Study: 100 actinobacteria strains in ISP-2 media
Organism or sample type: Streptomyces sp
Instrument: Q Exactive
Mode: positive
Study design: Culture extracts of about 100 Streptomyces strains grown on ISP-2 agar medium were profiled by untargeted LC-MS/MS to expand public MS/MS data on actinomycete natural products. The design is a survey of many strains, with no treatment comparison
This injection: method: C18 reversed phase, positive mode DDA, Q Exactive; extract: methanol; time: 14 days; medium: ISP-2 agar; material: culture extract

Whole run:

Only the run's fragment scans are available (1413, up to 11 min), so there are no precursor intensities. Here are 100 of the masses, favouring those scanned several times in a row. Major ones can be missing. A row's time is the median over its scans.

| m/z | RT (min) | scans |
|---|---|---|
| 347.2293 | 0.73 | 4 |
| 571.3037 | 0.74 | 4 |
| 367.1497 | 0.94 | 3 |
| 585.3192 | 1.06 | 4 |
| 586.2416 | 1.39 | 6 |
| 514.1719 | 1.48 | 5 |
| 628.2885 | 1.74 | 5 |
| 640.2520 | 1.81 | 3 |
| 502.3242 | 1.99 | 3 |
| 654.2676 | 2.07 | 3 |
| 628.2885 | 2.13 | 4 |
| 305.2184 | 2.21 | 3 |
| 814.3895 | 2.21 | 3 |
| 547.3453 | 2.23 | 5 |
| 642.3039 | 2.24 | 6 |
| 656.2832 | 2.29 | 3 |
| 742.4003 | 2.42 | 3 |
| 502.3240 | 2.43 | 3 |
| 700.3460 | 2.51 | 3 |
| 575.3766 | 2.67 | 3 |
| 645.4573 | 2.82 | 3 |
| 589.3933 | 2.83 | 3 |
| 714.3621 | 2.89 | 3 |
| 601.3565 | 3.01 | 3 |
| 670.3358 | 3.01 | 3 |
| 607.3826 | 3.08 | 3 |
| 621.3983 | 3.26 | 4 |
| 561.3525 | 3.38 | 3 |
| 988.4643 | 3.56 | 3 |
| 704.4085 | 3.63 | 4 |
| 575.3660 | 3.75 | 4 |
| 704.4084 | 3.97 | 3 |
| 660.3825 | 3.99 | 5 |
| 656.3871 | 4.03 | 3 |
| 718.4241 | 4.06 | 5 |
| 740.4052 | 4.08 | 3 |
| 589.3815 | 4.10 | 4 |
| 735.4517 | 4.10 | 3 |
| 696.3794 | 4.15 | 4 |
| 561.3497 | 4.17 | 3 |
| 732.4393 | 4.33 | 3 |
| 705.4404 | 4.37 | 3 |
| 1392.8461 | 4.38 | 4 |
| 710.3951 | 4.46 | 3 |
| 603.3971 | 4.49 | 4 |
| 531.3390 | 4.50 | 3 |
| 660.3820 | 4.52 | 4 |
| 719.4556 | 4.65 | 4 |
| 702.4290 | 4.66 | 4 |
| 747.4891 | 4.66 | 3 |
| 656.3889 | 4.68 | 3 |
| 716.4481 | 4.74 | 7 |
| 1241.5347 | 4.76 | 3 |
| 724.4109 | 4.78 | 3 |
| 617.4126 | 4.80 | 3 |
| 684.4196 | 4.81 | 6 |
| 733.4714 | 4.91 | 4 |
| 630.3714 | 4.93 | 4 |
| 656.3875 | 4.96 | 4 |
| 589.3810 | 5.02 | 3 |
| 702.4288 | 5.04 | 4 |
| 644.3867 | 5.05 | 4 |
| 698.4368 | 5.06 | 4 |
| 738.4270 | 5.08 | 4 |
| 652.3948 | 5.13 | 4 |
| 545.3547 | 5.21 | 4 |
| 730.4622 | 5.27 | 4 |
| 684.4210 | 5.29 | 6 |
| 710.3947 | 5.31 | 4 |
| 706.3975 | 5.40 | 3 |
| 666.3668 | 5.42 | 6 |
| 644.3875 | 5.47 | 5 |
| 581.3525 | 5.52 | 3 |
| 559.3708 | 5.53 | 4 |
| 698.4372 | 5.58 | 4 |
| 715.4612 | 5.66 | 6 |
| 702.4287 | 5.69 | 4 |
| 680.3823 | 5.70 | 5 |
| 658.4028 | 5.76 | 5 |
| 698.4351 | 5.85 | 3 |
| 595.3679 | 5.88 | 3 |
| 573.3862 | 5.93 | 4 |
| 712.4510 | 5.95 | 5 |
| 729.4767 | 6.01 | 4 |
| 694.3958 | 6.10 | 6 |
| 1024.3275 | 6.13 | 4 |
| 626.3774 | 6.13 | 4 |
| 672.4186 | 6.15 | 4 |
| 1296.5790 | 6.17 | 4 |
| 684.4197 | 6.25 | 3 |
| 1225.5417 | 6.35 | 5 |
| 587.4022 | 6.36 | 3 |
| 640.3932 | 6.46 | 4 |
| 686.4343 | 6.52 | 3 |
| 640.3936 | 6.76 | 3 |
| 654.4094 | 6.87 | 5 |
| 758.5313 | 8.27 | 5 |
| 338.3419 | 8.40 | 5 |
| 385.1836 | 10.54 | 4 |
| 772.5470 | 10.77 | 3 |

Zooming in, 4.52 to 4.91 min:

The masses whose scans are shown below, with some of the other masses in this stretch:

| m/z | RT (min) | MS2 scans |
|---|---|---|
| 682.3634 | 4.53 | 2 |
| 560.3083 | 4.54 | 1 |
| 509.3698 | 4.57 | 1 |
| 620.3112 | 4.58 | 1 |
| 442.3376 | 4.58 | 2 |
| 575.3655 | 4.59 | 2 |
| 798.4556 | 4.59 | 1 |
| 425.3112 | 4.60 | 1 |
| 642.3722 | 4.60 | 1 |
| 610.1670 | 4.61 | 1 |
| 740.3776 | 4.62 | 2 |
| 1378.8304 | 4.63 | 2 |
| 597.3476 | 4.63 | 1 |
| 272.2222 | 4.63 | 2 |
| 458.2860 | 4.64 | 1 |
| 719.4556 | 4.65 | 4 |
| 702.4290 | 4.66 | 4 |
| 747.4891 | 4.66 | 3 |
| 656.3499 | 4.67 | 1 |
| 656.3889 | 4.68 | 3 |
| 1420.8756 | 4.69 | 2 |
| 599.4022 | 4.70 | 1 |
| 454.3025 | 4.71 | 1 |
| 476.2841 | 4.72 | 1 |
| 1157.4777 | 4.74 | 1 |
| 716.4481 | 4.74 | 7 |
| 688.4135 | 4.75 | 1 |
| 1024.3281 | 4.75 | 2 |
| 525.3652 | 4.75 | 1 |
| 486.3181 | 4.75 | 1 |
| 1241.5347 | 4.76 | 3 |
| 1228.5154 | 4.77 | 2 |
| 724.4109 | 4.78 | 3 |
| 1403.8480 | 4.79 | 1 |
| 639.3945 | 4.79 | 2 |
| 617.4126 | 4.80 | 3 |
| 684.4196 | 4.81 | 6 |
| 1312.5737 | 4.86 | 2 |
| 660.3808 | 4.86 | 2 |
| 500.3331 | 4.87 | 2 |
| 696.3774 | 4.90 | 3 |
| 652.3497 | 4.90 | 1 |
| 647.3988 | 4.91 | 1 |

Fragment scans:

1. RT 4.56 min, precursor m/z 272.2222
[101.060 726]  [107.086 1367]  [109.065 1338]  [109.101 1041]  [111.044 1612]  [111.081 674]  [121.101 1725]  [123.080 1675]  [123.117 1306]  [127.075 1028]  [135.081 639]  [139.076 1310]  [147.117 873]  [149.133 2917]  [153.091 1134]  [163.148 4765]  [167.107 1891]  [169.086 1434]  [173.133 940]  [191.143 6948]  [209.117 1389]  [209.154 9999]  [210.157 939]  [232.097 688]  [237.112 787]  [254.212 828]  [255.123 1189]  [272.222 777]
C15H30NO3+; most likely C15H26O3 as [M+NH4]+. No structure assigned. (p = 0.97).
Fragment ions:
- 272.222 C15H30NO3+ precursor
- 254.212 C15H28NO2+ (H2O lost)
- 209.154 C13H21O2+
- 191.143 C13H19O+
- 173.133 C13H17+
- 163.148 C12H19+
- 149.133 C11H17+
- 147.117 C11H15+
- 139.076 C8H11O2+
- 135.081 C9H11O+
- 127.075 C7H11O2+
- 123.117 C9H15+
- 123.080 C8H11O+
- 121.101 C9H13+
- 111.081 C7H11O+
- 111.044 C6H7O2+
- 109.101 C8H13+
- 109.065 C7H9O+
- 107.086 C8H11+
- 101.060 C5H9O2+

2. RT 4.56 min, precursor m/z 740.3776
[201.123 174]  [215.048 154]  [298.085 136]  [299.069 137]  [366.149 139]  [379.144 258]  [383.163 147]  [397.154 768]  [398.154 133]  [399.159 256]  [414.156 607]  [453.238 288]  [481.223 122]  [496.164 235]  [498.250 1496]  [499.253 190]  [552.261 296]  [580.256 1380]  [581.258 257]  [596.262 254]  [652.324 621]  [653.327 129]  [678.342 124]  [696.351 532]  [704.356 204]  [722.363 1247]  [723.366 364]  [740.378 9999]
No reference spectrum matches. No confident formula. Losses from the precursor: 2 H2O to 704.356.

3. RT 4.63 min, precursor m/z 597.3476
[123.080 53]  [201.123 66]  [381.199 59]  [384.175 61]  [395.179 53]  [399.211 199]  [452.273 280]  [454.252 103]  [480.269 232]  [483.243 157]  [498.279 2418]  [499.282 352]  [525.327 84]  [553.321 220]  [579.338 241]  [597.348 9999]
Best ion formula, uncertain: C27H50N4NaO9+. (p = 0.51).
Fragment ions:
- 597.348 C27H50N4NaO9+ precursor
- 579.338 C27H48N4NaO8+ (H2O lost)
- 483.243 C20H36N4NaO8+
- 454.252 C20H37N3NaO7+

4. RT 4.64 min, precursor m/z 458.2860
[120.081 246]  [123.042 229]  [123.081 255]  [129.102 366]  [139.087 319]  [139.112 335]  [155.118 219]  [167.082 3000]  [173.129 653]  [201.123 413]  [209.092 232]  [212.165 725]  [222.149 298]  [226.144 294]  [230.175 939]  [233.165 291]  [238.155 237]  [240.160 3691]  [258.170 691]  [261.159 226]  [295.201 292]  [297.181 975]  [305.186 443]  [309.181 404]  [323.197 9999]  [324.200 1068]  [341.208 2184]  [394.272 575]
Best ion formula, uncertain: C22H40N3O7+. (p = 0.90).
Fragment ions:
- 394.272 C21H36N3O4+ (CH2O2 + H2O lost)
- 341.208 C17H29N2O5+
- 323.197 C17H27N2O4+
- 309.181 C16H25N2O4+
- 297.181 C15H25N2O4+
- 258.170 C13H24NO4+
- 240.160 C13H22NO3+
- 230.175 C12H24NO3+
- 212.165 C12H22NO2+
- 173.129 C8H17N2O2+
- 167.082 C8H11N2O2+

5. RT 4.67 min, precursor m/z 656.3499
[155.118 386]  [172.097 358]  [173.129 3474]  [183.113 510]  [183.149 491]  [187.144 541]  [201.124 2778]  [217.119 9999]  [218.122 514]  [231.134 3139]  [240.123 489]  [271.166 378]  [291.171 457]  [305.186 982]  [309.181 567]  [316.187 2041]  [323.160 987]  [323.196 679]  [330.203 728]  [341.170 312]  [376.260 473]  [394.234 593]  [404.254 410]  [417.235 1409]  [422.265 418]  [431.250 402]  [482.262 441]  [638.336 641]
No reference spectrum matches. No confident formula.

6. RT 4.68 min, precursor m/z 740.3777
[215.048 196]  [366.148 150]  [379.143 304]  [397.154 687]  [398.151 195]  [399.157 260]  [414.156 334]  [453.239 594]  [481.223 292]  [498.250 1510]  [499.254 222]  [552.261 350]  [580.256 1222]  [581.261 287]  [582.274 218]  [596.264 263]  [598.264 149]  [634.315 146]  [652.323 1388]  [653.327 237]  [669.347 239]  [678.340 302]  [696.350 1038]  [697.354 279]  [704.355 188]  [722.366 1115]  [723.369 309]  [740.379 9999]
Formula only (level 4): C38H48F3N7O5, [M+H]+.
Fragment ions:
- 740.379 C38H49F3N7O5+ precursor
- 722.366 C38H47F3N7O4+ (H2O lost)
- 704.355 C38H45F3N7O3+ (2 H2O lost)
- 696.350 C36H45F3N7O4+ (C2H4O lost)
- 678.340 C36H43F3N7O3+ (C2H6O2 lost)
- 634.315 C33H41FN7O5+

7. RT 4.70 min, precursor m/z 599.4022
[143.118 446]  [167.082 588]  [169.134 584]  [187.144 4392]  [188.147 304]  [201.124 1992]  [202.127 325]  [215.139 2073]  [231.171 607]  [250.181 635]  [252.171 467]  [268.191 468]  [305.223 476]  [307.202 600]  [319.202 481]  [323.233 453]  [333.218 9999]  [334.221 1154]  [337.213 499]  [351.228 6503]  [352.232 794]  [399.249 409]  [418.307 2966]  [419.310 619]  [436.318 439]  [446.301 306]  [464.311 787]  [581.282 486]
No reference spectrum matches. No confident formula. Small ions: 169.134 C9H17N2O+, 167.082 C8H11N2O2+.

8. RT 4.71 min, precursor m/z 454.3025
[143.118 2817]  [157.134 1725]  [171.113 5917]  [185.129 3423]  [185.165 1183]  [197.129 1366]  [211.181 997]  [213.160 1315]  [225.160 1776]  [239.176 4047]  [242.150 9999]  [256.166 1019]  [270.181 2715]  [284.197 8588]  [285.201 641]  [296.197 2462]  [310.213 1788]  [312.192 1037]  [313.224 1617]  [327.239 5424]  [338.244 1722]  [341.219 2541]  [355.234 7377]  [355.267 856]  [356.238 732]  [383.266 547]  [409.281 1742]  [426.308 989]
C22H40N5O5+; most likely C22H39N5O5 as [M+H]+. No structure assigned. (p = 0.99). Likely class: Carboxylic acids and derivatives.
Fragment ions:
- 426.308 C21H40N5O4+ (CO lost)
- 409.281 C21H37N4O4+ (CH3NO lost)
- 383.266 C19H35N4O4+ (C3H5NO lost)
- 355.234 C17H31N4O4+ (C5H9NO lost)
- 341.219 C16H29N4O4+
- 338.244 C18H32N3O3+
- 327.239 C16H31N4O3+
- 313.224 C15H29N4O3+
- 312.192 C15H26N3O4+
- 310.213 C16H28N3O3+
- 296.197 C15H26N3O3+
- 284.197 C14H26N3O3+
- 270.181 C13H24N3O3+
- 256.166 C12H22N3O3+
- 242.150 C11H20N3O3+
- 239.176 C13H23N2O2+
- 225.160 C12H21N2O2+
- 213.160 C11H21N2O2+
- 211.181 C12H23N2O+
- 197.129 C10H17N2O2+
- 185.165 C10H21N2O+
- 185.129 C9H17N2O2+
- 171.113 C8H15N2O2+
- 157.134 C8H17N2O+
- 143.118 C7H15N2O+

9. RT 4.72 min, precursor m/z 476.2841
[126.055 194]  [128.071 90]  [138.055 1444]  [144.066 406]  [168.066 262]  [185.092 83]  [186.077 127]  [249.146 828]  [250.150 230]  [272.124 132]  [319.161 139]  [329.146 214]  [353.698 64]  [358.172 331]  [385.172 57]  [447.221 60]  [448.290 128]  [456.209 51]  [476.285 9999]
Comes out with scan 8, and the two masses fit one molecule, C22H39N5O5, as [M+H]+ there and [M+Na]+ here. That would make the ion C22H39N5NaO5+.
Fragment ions:
- 476.285 C22H39N5NaO5+ precursor
- 448.290 C21H39N5NaO4+ (CO lost)
- 358.172 C17H25N3NaO4+
- 329.146 C16H22N2NaO4+
- 272.124 C11H18N3O5+
- 249.146 C13H22NaO3+
- 185.092 C8H13N2O3+
- 168.066 C8H10NO3+
- 144.066 C6H10NO3+
- 138.055 C7H8NO2+
- 128.071 C6H10NO2+
- 126.055 C6H8NO2+

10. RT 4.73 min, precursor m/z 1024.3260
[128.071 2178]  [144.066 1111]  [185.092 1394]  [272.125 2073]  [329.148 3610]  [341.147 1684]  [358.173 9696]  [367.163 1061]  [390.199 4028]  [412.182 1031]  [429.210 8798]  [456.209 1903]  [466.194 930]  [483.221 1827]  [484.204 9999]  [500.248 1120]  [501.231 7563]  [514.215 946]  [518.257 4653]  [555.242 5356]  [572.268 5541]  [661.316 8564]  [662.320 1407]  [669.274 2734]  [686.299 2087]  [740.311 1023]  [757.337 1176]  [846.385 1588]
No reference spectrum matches. No confident formula. Small ions: 144.066 C6H10NO3+, 128.071 C6H10NO2+.

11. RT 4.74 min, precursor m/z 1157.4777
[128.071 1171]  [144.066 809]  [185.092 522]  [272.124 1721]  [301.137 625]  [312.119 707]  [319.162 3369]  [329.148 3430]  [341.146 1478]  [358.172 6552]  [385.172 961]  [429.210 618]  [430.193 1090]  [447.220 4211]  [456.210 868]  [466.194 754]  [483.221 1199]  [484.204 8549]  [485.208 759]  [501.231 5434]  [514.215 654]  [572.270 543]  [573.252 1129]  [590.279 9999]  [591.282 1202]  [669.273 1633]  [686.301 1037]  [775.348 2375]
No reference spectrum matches. No confident formula. Small ions: 144.066 C6H10NO3+, 128.071 C6H10NO2+.

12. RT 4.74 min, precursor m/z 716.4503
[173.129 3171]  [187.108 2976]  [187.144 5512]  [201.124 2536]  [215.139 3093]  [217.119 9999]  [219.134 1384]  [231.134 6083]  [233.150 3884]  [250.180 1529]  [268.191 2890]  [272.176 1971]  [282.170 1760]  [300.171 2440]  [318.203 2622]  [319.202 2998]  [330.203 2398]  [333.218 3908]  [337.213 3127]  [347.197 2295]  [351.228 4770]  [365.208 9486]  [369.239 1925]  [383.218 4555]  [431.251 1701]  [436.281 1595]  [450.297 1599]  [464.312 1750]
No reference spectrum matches. No confident formula.

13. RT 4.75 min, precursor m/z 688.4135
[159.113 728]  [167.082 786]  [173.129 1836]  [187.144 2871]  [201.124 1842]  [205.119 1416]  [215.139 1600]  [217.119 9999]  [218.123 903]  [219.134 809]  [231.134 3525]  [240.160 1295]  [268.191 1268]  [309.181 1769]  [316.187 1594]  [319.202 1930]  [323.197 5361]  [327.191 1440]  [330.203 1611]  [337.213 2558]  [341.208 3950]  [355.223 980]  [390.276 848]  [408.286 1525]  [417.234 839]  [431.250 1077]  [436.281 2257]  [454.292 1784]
Best ion formula, uncertain: C32H58N5O11+. Another ion of the same compound would help confirm this. (p = 0.72).
Fragment ions:
- 454.292 C23H40N3O6+
- 436.281 C23H38N3O5+
- 408.286 C22H38N3O4+
- 390.276 C22H36N3O3+
- 355.223 C18H31N2O5+
- 341.208 C17H29N2O5+
- 337.213 C18H29N2O4+
- 330.203 C15H28N3O5+
- 327.191 C16H27N2O5+
- 323.197 C17H27N2O4+
- 319.202 C18H27N2O3+
- 316.187 C14H26N3O5+
- 309.181 C16H25N2O4+
- 268.191 C15H26NO3+
- 240.160 C13H22NO3+
- 231.134 C10H19N2O4+
- 219.134 C9H19N2O4+
- 217.119 C9H17N2O4+
- 215.139 C10H19N2O3+
- 205.119 C8H17N2O4+
- 187.144 C9H19N2O2+
- 173.129 C8H17N2O2+
- 167.082 C8H11N2O2+
- 159.113 C7H15N2O2+

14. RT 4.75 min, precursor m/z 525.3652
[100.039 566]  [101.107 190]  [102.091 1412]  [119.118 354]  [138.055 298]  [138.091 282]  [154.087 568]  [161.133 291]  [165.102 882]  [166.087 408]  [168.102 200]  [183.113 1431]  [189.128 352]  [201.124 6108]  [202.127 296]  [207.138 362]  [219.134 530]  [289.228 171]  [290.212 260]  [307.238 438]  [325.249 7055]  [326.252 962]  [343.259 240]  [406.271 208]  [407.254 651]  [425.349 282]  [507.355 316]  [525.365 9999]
C27H49N4O6+; most likely C27H48N4O6 as [M+H]+. No structure assigned. (p = 0.91).
Fragment ions:
- 525.365 C27H49N4O6+ precursor
- 507.355 C27H47N4O5+ (H2O lost)
- 407.254 C22H35N2O5+
- 325.249 C18H33N2O3+
- 307.238 C18H31N2O2+
- 219.134 C9H19N2O4+
- 207.138 C13H19O2+
- 189.128 C13H17O+
- 183.113 C9H15N2O2+
- 166.087 C9H12NO2+
- 165.102 C9H13N2O+
- 161.133 C12H17+
- 154.087 C8H12NO2+
- 138.055 C7H8NO2+
- 119.118 C5H15N2O+
- 102.091 C5H12NO+
- 100.039 C4H6NO2+

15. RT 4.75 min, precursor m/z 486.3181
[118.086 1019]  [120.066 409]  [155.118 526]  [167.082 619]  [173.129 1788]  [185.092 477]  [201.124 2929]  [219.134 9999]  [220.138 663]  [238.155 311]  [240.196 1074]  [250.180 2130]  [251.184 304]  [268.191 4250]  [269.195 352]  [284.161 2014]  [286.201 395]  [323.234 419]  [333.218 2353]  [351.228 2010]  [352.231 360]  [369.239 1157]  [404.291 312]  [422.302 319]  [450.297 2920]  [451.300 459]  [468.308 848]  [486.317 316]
C24H44N3O7+; most likely C24H43N3O7 as [M+H]+. No structure assigned. (p = 0.97).
Fragment ions:
- 486.317 C24H44N3O7+ precursor
- 468.308 C24H42N3O6+ (H2O lost)
- 450.297 C24H40N3O5+ (2 H2O lost)
- 369.239 C19H33N2O5+
- 351.228 C19H31N2O4+
- 323.234 C18H31N2O3+
- 284.161 C13H22N3O4+
- 268.191 C15H26NO3+
- 250.180 C15H24NO2+
- 240.196 C14H26NO2+
- 219.134 C9H19N2O4+
- 185.092 C8H13N2O3+
- 173.129 C8H17N2O2+
- 167.082 C8H11N2O2+
- 155.118 C8H15N2O+
- 120.066 C4H10NO3+
- 118.086 C5H12NO2+

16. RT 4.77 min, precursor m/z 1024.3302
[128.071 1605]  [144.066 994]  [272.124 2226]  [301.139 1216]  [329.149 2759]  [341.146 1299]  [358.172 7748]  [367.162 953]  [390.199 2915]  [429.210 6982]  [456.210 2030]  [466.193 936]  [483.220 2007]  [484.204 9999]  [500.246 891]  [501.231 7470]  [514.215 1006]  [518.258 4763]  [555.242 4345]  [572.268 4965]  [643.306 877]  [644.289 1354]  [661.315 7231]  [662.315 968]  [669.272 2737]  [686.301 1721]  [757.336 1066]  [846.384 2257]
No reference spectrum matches. No confident formula. Small ions: 144.066 C6H10NO3+.

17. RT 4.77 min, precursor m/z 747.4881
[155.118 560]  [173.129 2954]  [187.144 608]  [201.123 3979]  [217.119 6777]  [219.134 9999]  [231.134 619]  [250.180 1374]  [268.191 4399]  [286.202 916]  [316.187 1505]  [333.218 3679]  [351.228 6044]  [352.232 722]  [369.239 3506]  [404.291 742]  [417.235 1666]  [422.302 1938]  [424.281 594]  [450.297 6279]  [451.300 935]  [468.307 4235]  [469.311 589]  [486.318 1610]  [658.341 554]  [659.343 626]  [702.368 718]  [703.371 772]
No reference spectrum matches. No confident formula. Small ions: 173.129 C8H17N2O2+, 155.118 C8H15N2O+.

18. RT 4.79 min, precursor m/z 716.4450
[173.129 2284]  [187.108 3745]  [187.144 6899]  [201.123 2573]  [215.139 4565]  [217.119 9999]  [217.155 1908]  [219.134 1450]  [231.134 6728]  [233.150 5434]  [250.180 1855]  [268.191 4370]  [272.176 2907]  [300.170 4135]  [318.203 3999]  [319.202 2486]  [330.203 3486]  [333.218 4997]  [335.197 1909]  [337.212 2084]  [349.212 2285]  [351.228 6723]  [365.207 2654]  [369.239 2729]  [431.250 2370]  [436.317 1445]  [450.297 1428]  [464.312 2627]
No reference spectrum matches. No confident formula.

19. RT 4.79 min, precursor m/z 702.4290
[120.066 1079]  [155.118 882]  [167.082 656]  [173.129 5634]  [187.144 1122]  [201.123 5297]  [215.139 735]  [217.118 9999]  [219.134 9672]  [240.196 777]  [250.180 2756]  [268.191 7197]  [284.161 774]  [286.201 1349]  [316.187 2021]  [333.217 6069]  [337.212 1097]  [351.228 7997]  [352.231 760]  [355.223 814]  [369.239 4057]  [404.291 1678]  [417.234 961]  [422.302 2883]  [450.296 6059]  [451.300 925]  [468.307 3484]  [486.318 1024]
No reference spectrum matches. Candidate ion formulas, none certain: C33H60N5O11+, score 0.11. Small ions: 155.118 C8H15N2O+, 120.066 C4H10NO3+.

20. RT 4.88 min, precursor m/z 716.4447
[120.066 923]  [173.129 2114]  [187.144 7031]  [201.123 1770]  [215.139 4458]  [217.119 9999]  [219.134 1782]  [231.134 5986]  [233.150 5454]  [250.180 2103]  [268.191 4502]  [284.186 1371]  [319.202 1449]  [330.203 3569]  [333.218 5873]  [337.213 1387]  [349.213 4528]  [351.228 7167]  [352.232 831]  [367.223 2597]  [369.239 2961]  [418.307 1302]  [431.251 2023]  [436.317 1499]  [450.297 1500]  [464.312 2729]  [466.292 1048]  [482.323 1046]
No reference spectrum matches. No confident formula. Small ions: 120.066 C4H10NO3+.

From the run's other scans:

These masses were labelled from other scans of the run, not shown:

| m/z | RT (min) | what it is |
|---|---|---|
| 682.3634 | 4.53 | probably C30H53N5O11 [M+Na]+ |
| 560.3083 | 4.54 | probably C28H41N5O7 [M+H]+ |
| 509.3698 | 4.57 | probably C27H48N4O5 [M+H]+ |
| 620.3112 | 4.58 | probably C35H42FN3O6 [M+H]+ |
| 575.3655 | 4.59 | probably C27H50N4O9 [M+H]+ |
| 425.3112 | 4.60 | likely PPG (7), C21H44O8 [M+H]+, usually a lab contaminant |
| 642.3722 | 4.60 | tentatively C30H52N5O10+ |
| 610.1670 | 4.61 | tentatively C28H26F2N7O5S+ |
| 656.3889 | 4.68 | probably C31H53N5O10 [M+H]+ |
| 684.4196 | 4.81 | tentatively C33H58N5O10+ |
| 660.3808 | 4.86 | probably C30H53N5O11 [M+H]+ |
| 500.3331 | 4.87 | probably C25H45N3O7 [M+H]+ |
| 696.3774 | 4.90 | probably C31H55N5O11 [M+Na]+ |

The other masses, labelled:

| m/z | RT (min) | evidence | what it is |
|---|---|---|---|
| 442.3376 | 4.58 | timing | probably [M+NH4]+ of the molecule that gives 425.3112 (likely PPG (7)), usually a lab contaminant |
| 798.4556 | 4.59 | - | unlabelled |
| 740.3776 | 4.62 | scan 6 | probably C38H48F3N7O5 [M+H]+ |
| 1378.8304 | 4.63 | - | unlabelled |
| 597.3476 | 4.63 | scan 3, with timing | probably [M+Na]+ of the molecule that gives 575.3655 (C27H50N4O9) |
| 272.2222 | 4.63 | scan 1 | probably C15H26O3 [M+NH4]+ |
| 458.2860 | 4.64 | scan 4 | tentatively C22H40N3O7+ |
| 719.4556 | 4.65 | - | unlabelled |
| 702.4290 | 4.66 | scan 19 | unlabelled |
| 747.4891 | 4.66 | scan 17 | unlabelled |
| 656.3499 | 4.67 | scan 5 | unlabelled |
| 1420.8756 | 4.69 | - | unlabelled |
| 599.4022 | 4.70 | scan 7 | unlabelled |
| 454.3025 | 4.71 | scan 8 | probably C22H39N5O5 [M+H]+ |
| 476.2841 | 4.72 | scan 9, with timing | probably [M+Na]+ of the molecule that gives 454.3025 (C22H39N5O5) |
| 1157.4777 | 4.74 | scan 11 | unlabelled |
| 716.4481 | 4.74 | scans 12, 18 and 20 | unlabelled |
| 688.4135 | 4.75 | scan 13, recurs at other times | tentatively C32H58N5O11+ (perhaps background, or a peak's tail) |
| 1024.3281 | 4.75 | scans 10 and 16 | unlabelled |
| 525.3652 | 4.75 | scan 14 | probably C27H48N4O6 [M+H]+ |
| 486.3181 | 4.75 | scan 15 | probably C24H43N3O7 [M+H]+ |
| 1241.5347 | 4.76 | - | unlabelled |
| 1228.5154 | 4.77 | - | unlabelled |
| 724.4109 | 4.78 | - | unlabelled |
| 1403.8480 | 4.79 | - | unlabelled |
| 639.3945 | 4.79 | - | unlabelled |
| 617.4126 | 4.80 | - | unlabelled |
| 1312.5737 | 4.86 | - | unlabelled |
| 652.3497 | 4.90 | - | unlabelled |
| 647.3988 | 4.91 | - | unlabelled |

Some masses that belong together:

- At 4.59 min, 2 masses probably come from one molecule, C27H50N4O9: 575.3655 [M+H]+ and 597.3476 [M+Na]+.
- At 4.60 min, 2 masses probably come from one molecule, likely PPG (7) (C21H44O8), usually a lab contaminant: 425.3112 [M+H]+ and 442.3376 [M+NH4]+.
- At 4.71 min, 2 masses probably come from one molecule, C22H39N5O5: 454.3025 [M+H]+ and 476.2841 [M+Na]+.